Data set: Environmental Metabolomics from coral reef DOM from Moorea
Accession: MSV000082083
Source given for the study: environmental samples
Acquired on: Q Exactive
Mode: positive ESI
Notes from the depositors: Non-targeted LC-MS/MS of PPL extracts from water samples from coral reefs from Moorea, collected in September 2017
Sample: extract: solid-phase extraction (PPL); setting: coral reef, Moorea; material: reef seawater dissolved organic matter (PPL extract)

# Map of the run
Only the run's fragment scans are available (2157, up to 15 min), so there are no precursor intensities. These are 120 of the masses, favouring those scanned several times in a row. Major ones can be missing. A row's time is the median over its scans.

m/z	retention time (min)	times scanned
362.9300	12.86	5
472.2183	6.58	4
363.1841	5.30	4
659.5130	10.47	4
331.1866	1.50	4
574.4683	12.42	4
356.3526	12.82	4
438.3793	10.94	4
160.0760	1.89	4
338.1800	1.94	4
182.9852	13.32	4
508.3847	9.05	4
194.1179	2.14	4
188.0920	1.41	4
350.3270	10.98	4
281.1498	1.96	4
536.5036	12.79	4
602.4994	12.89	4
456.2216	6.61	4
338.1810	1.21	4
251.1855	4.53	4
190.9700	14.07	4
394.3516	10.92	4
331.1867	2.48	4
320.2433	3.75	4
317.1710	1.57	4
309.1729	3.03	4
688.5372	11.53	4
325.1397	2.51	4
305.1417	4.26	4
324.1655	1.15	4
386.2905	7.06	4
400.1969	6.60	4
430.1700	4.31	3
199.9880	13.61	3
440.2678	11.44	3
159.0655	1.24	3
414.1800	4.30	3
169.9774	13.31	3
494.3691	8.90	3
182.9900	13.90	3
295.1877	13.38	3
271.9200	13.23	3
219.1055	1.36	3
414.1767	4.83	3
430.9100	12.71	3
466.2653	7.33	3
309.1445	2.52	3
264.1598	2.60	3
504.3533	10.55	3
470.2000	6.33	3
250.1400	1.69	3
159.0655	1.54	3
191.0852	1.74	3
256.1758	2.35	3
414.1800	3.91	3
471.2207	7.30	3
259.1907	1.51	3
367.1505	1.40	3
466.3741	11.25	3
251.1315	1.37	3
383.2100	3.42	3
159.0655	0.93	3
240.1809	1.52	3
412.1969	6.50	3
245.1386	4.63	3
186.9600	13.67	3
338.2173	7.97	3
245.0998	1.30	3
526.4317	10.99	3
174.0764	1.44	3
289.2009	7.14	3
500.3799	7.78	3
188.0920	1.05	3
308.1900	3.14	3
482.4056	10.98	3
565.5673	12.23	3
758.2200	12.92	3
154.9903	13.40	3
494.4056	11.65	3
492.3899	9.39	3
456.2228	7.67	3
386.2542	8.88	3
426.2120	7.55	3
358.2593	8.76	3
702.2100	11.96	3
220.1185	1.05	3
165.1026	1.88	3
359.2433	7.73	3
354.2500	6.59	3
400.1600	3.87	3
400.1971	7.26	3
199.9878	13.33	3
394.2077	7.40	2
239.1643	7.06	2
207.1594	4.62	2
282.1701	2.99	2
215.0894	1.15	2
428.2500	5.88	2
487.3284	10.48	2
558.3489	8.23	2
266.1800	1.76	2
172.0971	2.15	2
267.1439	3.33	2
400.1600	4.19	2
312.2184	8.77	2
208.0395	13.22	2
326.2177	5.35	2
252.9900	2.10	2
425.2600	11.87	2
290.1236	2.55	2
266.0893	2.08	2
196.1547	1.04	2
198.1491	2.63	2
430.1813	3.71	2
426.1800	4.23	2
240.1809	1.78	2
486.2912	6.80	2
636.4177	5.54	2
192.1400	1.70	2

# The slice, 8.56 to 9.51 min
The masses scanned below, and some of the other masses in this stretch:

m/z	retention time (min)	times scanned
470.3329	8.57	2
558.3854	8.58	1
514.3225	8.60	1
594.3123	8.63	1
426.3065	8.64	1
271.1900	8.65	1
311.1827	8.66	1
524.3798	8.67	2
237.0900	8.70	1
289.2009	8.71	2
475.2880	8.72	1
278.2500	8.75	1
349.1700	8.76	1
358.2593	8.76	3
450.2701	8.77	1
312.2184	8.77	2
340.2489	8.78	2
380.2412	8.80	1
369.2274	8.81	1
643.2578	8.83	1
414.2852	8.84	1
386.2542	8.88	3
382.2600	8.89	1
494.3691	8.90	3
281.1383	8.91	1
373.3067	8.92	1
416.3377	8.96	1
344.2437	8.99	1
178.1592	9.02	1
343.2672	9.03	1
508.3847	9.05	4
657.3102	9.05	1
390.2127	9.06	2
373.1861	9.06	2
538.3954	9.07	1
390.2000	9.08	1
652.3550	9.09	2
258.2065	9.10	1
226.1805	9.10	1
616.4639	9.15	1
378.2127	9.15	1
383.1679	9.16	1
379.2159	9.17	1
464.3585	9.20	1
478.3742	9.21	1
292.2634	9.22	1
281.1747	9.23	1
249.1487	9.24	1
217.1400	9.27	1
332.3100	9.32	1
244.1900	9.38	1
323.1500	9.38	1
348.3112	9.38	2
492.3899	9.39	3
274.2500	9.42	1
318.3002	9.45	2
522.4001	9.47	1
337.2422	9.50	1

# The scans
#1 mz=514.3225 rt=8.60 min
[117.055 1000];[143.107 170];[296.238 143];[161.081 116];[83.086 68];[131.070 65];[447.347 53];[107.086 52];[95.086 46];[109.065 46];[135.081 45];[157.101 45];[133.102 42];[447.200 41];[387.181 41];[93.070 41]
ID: Ion C23H48NO11+, likely [M+NH4]+ of C23H44O11; structure open. Class: Carboxylic acids and derivatives.
Annotated peaks: 83.086 C6H11+; 93.070 C7H9+; 95.086 C7H11+; 107.086 C8H11+; 109.065 C7H9O+; 117.055 C5H9O3+; 131.070 C6H11O3+; 133.102 C10H13+; 135.081 C9H11O+; 143.107 C8H15O2+; 157.101 C12H13+; 161.081 C7H13O4+

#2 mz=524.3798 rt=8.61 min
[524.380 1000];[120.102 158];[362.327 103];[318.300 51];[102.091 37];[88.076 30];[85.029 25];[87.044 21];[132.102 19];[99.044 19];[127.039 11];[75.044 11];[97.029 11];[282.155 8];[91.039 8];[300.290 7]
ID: Neutral losses: C6H10O5 to 362.327. Ranked ion formulas (unconfirmed): C26H54NO9+, score 0.84. Assuming C26H54NO9+: fragments: 362.327 C20H44NO4+, 318.300 C18H40NO3+, 300.290 C18H38NO2+, 282.155 C11H24NO7+, 127.039 C6H7O3+, 99.044 C5H7O2+, 97.029 C5H5O2+, 91.039 C3H7O3+, 87.044 C4H7O2+, 85.029 C4H5O2+, 75.044 C3H7O2+.

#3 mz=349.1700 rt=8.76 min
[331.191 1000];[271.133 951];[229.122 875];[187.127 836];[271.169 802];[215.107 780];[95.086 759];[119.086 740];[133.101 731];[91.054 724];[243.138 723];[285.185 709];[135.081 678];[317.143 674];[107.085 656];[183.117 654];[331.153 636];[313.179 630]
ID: Probably not a sample metabolite as such: calcium adduct ion, CaC15H32NO3Cl+.

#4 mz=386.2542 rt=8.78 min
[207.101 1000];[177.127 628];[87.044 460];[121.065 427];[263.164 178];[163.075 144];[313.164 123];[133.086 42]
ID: Likely Cc1cc(CCC(=O)OCCOCCOCCO)cc(C(C)(C)C)c1O (C20H32O6, [M+NH4]+). Class: Benzene and substituted derivatives.
Candidates for C20H32O6 [M+NH4]+, with the chance of each: Cc1cc(CCC(=O)OCCOCCOCCO)cc(C(C)(C)C)c1O, p=80%; not listed, p=20%
Annotated peaks: 87.044 C4H7O2+; 121.065 C8H9O+; 133.086 C6H13O3+ (*CCOCCOCCO); 163.075 C10H11O2+; 177.127 C12H17O+ (*Cc1cc(C)c(O)c(C(C)(C)C)c1); 207.101 C12H15O3+; 313.164 C16H25O6+ (*c1cc(CCC(=O)OCCOCCOCCO)cc(C)c1O)

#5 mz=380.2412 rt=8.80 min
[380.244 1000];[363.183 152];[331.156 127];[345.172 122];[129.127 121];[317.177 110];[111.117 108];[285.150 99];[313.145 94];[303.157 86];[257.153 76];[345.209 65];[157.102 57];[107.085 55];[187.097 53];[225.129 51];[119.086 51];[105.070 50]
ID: By mass alone: 157.102 C12H13+, 129.127 C8H17O+, 119.086 C9H11+, 111.117 C8H15+, 107.085 C8H11+, 105.070 C8H9+.

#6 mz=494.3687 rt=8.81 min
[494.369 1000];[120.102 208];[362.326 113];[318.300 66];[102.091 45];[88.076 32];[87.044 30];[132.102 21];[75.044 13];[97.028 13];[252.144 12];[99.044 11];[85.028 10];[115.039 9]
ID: Neutral losses: C5H8O4 to 362.326. Ranked ion formulas (unconfirmed): C25H52NO8+, score 0.89. Assuming C25H52NO8+: peaks explained: 362.326 C20H44NO4+, 318.300 C18H40NO3+, 252.144 C10H22NO6+, 115.039 C5H7O3+, 99.044 C5H7O2+, 97.028 C5H5O2+, 87.044 C4H7O2+, 85.028 C4H5O2+, 75.044 C3H7O2+.

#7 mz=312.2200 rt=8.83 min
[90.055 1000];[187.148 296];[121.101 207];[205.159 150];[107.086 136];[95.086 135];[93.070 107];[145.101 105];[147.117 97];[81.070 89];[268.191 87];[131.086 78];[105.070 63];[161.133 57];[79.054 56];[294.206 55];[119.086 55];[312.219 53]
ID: By mass alone: 161.133 C12H17+, 147.117 C11H15+, 121.101 C9H13+, 119.086 C9H11+, 107.086 C8H11+, 105.070 C8H9+, 95.086 C7H11+, 93.070 C7H9+, 90.055 C3H8NO2+, 81.070 C6H9+, 79.054 C6H7+.

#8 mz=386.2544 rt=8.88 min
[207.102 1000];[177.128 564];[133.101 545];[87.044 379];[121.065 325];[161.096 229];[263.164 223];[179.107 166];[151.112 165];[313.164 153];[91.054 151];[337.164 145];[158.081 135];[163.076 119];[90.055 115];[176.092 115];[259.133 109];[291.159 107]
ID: Tentatively Cc1cc(CCC(=O)OCCOCCOCCO)cc(C(C)(C)C)c1O or a related isomer (C20H32O6, [M+NH4]+).
Candidates for C20H32O6 [M+NH4]+, with the chance of each: Cc1cc(CCC(=O)OCCOCCOCCO)cc(C(C)(C)C)c1O, p=37%; not listed, p=63%
Annotated peaks: 87.044 C4H7O2+; 91.054 C7H7+; 121.065 C8H9O+; 133.101 C10H13+; 151.112 C10H15O+; 158.081 C7H12NO3+; 161.096 C11H13O+; 163.076 C10H11O2+; 176.092 C7H14NO4+; 177.128 C12H17O+; 179.107 C11H15O2+; 207.102 C12H15O3+; 291.159 C17H23O4+; 313.164 C16H25O6+ loss of C4H11N

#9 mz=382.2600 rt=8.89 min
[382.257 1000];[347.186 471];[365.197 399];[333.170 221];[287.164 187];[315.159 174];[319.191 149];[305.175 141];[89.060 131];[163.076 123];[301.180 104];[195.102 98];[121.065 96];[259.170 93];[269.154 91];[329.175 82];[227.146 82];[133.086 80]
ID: By mass alone: 133.086 C6H13O3+, 121.065 C8H9O+, 89.060 C4H9O2+. Often a marker: 133.086 (polyethylene glycol unit), 89.060 (polyethylene glycol unit); isomers are possible.

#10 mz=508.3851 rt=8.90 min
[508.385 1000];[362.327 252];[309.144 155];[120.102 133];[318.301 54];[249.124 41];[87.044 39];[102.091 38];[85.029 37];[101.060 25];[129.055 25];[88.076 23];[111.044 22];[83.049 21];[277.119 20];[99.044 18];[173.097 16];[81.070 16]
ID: Neutral losses: C6H10O4 to 362.327. By mass alone: 129.055 C6H9O3+, 120.102 C5H14NO2+, 111.044 C6H7O2+, 102.091 C5H12NO+, 101.060 C5H9O2+, 99.044 C5H7O2+, 88.076 C4H10NO+, 87.044 C4H7O2+, 85.029 C4H5O2+, 83.049 C5H7O+, 81.070 C6H9+.

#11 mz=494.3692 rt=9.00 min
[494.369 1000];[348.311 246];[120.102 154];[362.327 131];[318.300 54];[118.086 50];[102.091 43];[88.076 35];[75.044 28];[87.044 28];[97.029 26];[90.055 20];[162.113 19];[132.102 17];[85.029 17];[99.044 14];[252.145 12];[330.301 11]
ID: Neutral losses: C5H8O4 to 362.327, C6H10O4 to 348.311. Ranked ion formulas (unconfirmed): C25H52NO8+, score 0.82. Assuming C25H52NO8+: peaks explained: 362.327 C20H44NO4+, 348.311 C19H42NO4+, 330.301 C19H40NO3+, 318.300 C18H40NO3+, 252.145 C10H22NO6+, 162.113 C7H16NO3+, 99.044 C5H7O2+, 97.029 C5H5O2+, 87.044 C4H7O2+, 85.029 C4H5O2+, 75.044 C3H7O2+.

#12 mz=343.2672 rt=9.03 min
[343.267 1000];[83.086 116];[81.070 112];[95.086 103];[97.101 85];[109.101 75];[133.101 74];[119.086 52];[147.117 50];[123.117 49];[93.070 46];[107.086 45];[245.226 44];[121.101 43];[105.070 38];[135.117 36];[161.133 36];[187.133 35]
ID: Tentative composition C20H39O2S+.
Annotated peaks: 81.070 C6H9+; 83.086 C6H11+; 93.070 C7H9+; 95.086 C7H11+; 97.101 C7H13+; 105.070 C8H9+; 107.086 C8H11+; 109.101 C8H13+; 119.086 C9H11+; 121.101 C9H13+; 123.117 C9H15+; 133.101 C10H13+; 135.117 C10H15+; 147.117 C11H15+; 161.133 C12H17+; 245.226 C18H29+; 343.267 C20H39O2S+ precursor

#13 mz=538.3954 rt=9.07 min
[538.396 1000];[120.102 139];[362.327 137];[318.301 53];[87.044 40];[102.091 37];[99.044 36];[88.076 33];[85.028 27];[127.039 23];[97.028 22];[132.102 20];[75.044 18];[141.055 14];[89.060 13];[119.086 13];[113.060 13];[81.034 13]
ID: Ranked ion formulas (unconfirmed): C27H56NO9+, score 0.69. Assuming C27H56NO9+: fragments: 362.327 C20H44NO4+, 318.301 C18H40NO3+, 141.055 C7H9O3+, 127.039 C6H7O3+, 119.086 C9H11+, 113.060 C6H9O2+, 99.044 C5H7O2+, 97.028 C5H5O2+, 89.060 C4H9O2+, 87.044 C4H7O2+, 85.028 C4H5O2+, 81.034 C5H5O+, 75.044 C3H7O2+.

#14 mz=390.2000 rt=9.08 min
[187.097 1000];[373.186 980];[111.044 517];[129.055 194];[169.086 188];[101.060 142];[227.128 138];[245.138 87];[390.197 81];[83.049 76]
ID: By mass alone: 129.055 C6H9O3+, 111.044 C6H7O2+, 101.060 C5H9O2+, 83.049 C5H7O+.

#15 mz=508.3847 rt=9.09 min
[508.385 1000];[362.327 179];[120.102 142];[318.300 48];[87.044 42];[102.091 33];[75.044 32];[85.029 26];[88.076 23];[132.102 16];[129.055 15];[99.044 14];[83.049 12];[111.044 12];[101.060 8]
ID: Neutral losses: C6H10O4 to 362.327. Ranked ion formulas (unconfirmed): C26H54NO8+, score 0.82. Assuming C26H54NO8+: peaks explained: 362.327 C20H44NO4+, 318.300 C18H40NO3+, 129.055 C6H9O3+, 111.044 C6H7O2+, 101.060 C5H9O2+, 99.044 C5H7O2+, 87.044 C4H7O2+, 85.029 C4H5O2+, 83.049 C5H7O+, 75.044 C3H7O2+.

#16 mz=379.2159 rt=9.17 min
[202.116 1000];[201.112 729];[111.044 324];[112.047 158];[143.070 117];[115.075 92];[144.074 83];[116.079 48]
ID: By mass alone: 143.070 C7H11O3+, 115.075 C6H11O2+, 111.044 C6H7O2+.

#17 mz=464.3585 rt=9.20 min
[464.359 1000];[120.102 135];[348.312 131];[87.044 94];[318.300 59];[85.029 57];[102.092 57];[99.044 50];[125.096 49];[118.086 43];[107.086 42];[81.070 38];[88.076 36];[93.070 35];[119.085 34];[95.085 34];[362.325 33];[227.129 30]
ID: The ion is C24H50NO7+. This scan alone may not settle the call.
Annotated peaks: 81.070 C6H9+; 85.029 C4H5O2+; 87.044 C4H7O2+; 88.076 C4H10NO+; 93.070 C7H9+; 95.085 C7H11+; 99.044 C5H7O2+; 102.092 C5H12NO+; 107.086 C8H11+; 118.086 C5H12NO2+; 119.085 C9H11+; 120.102 C5H14NO2+; 125.096 C8H13O+; 227.129 C12H19O4+; 318.300 C18H40NO3+; 348.312 C19H42NO4+; 362.325 C20H44NO4+; 464.359 C24H50NO7+ precursor

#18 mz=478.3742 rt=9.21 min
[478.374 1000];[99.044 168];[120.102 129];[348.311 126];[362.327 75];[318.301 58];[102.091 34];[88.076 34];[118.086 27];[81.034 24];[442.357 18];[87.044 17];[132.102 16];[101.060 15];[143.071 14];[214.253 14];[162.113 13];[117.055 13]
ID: Ranked ion formulas (unconfirmed): C25H52NO7+, score 0.78. Assuming C25H52NO7+: assigned product ions: 362.327 C20H44NO4+, 348.311 C19H42NO4+, 318.301 C18H40NO3+, 214.253 C14H32N+, 162.113 C7H16NO3+, 143.071 C7H11O3+, 117.055 C5H9O3+, 101.060 C5H9O2+, 99.044 C5H7O2+, 87.044 C4H7O2+, 81.034 C5H5O+.

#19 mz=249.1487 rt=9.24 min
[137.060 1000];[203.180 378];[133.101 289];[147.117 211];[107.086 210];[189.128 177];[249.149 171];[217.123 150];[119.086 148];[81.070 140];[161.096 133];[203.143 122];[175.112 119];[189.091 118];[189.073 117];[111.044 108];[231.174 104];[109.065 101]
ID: Ion C15H21O3+, likely [M+H]+ of C15H20O3; structure open.
Annotated peaks: 81.070 C6H9+; 107.086 C8H11+; 109.065 C7H9O+; 111.044 C6H7O2+; 119.086 C9H11+; 133.101 C10H13+; 137.060 C8H9O2+; 147.117 C11H15+; 161.096 C11H13O+ loss of C4H8O2; 175.112 C12H15O+ loss of C3H6O2; 189.091 C12H13O2+ loss of C3H8O; 189.128 C13H17O+ loss of C2H4O2; 203.143 C14H19O+ loss of CH2O2; 217.123 C14H17O2+ loss of CH4O; 249.149 C15H21O3+ precursor

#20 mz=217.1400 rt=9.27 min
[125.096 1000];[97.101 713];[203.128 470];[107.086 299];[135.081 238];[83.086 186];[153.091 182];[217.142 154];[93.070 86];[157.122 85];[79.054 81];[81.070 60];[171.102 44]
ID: No confident match or formula.

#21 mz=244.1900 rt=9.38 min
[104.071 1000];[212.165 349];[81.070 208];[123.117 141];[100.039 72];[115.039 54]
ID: Tentative composition C13H26NO3+. This scan alone may not settle the call.
Candidates for C13H25NO3 [M+H]+, with the chance of each: methyl 4-[bis(2-methylpropyl)amino]-4-oxobutanoate, COC(=O)CCC(=O)N(CC(C)C)CC(C)C, p=13%; CCCCN(CCCC)C(=O)CCC(=O)OC (in silico), p=8%; not listed, p=79%
Annotated peaks: 81.070 C6H9+; 100.039 C4H6NO2+; 104.071 C4H10NO2+; 115.039 C5H7O3+; 123.117 C9H15+; 212.165 C12H22NO2+ loss of CH4O

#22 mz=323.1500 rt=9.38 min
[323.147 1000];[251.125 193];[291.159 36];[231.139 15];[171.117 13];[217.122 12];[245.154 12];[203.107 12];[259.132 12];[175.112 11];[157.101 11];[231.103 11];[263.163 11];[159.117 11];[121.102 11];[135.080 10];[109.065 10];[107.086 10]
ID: By mass alone: 171.117 C13H15+, 159.117 C12H15+, 157.101 C12H13+, 135.080 C9H11O+, 121.102 C9H13+, 109.065 C7H9O+, 107.086 C8H11+.

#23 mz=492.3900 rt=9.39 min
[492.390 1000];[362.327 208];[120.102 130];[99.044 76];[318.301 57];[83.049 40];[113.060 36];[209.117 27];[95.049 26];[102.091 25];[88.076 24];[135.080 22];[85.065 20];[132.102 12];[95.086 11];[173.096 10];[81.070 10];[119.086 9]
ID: Ion C26H54NO7+, likely [M]+ of C26H54NO7; structure open.
Annotated peaks: 81.070 C6H9+; 83.049 C5H7O+; 85.065 C5H9O+; 88.076 C4H10NO+; 95.049 C6H7O+; 95.086 C7H11+; 99.044 C5H7O2+; 102.091 C5H12NO+; 113.060 C6H9O2+; 119.086 C9H11+; 120.102 C5H14NO2+; 132.102 C6H14NO2+; 135.080 C9H11O+; 173.096 C12H13O+; 209.117 C12H17O3+; 318.301 C18H40NO3+; 362.327 C20H44NO4+; 492.390 C26H54NO7+ precursor

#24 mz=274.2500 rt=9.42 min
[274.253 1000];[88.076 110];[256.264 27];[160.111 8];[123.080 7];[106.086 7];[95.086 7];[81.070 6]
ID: By mass alone: 106.086 C4H12NO2+, 95.086 C7H11+, 88.076 C4H10NO+, 81.070 C6H9+.

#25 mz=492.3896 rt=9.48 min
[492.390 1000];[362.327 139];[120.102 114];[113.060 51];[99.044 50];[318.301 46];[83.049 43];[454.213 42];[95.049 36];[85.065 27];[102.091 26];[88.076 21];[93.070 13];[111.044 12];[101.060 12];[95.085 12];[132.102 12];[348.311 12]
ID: Ion C26H54NO7+, likely [M]+ of C26H54NO7; structure open.
Annotated peaks: 83.049 C5H7O+; 85.065 C5H9O+; 88.076 C4H10NO+; 93.070 C7H9+; 95.049 C6H7O+; 95.085 C7H11+; 99.044 C5H7O2+; 101.060 C5H9O2+; 102.091 C5H12NO+; 111.044 C6H7O2+; 113.060 C6H9O2+; 120.102 C5H14NO2+; 132.102 C6H14NO2+; 318.301 C18H40NO3+; 348.311 C19H42NO4+; 362.327 C20H44NO4+; 492.390 C26H54NO7+ precursor

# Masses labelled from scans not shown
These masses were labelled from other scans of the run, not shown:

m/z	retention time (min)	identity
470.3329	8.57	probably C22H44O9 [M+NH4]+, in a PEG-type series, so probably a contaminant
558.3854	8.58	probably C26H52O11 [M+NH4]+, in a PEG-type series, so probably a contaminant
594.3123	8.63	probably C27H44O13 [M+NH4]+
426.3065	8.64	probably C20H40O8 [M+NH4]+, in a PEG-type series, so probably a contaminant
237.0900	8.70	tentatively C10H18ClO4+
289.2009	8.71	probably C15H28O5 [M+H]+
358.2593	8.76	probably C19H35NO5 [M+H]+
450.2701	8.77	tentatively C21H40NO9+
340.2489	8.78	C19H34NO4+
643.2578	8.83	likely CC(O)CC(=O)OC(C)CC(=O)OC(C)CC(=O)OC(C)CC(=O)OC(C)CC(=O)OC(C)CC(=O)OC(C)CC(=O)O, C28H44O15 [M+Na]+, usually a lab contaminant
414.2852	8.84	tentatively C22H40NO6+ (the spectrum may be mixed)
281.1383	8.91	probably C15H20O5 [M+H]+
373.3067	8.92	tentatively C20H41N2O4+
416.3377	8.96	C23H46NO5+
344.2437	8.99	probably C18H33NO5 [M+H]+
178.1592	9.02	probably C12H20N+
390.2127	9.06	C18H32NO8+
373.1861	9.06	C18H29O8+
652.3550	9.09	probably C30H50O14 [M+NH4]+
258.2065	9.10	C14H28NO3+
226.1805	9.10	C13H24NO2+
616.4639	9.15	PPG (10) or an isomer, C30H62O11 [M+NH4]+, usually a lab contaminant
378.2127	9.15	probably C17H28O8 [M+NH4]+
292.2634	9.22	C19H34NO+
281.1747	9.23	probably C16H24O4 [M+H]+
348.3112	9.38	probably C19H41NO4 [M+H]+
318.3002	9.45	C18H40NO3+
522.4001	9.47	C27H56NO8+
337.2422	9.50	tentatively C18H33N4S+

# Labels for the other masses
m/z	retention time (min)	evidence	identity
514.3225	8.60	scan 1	probably C23H44O11 [M+NH4]+, in a PEG-type series, so probably a contaminant
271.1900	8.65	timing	probably [M+H-H2O]+ of the molecule that gives 289.2009 (C15H28O5)
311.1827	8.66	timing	probably [M+Na]+ of the molecule that gives 289.2009 (C15H28O5)
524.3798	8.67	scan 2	not assigned
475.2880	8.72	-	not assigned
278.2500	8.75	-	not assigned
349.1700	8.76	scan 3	probably a calcium adduct ion
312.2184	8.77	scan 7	not assigned
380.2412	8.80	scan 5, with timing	probably [M+Na]+ of the molecule that gives 358.2593 (C19H35NO5)
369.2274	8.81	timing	probably [M+H]+ of the molecule that gives 386.2542 (likely Cc1cc(CCC(=O)OCCOCCOCCO)cc(C(C)(C)C)c1O), usually a lab contaminant
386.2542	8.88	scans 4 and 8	likely Cc1cc(CCC(=O)OCCOCCOCCO)cc(C(C)(C)C)c1O, C20H32O6 [M+NH4]+, usually a lab contaminant
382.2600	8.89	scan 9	not assigned
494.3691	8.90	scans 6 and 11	not assigned
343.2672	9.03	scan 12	tentatively C20H39O2S+
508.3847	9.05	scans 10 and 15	not assigned
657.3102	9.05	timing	probably [M+Na]+ of the molecule that gives 652.3550 (C30H50O14)
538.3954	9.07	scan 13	not assigned
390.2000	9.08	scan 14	not assigned
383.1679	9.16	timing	probably [M+Na]+ of the molecule that gives 378.2127 (C17H28O8)
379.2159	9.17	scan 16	not assigned
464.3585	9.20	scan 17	probably C24H50NO7+
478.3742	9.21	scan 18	not assigned
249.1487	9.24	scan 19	probably C15H20O3 [M+H]+
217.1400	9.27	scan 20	not assigned
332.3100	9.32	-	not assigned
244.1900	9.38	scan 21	tentatively C13H26NO3+
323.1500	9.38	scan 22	not assigned
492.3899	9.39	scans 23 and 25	probably C26H54NO7 [M]+
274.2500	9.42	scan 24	not assigned

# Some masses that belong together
- At 8.71 min, 3 masses probably come from one molecule, C15H28O5: 289.2009 [M+H]+, 311.1827 [M+Na]+ and 271.1900 [M+H-H2O]+.
- At 8.76 min, 2 masses probably come from one molecule, C19H35NO5: 358.2593 [M+H]+ and 380.2412 [M+Na]+.
- At 8.88 min, 2 masses probably come from one molecule, likely Cc1cc(CCC(=O)OCCOCCOCCO)cc(C(C)(C)C)c1O (C20H32O6), usually a lab contaminant: 386.2542 [M+NH4]+ and 369.2274 [M+H]+.
- At 9.09 min, 2 masses probably come from one molecule, C30H50O14: 652.3550 [M+NH4]+ and 657.3102 [M+Na]+.
- At 9.15 min, 2 masses probably come from one molecule, C17H28O8: 378.2127 [M+NH4]+ and 383.1679 [M+Na]+.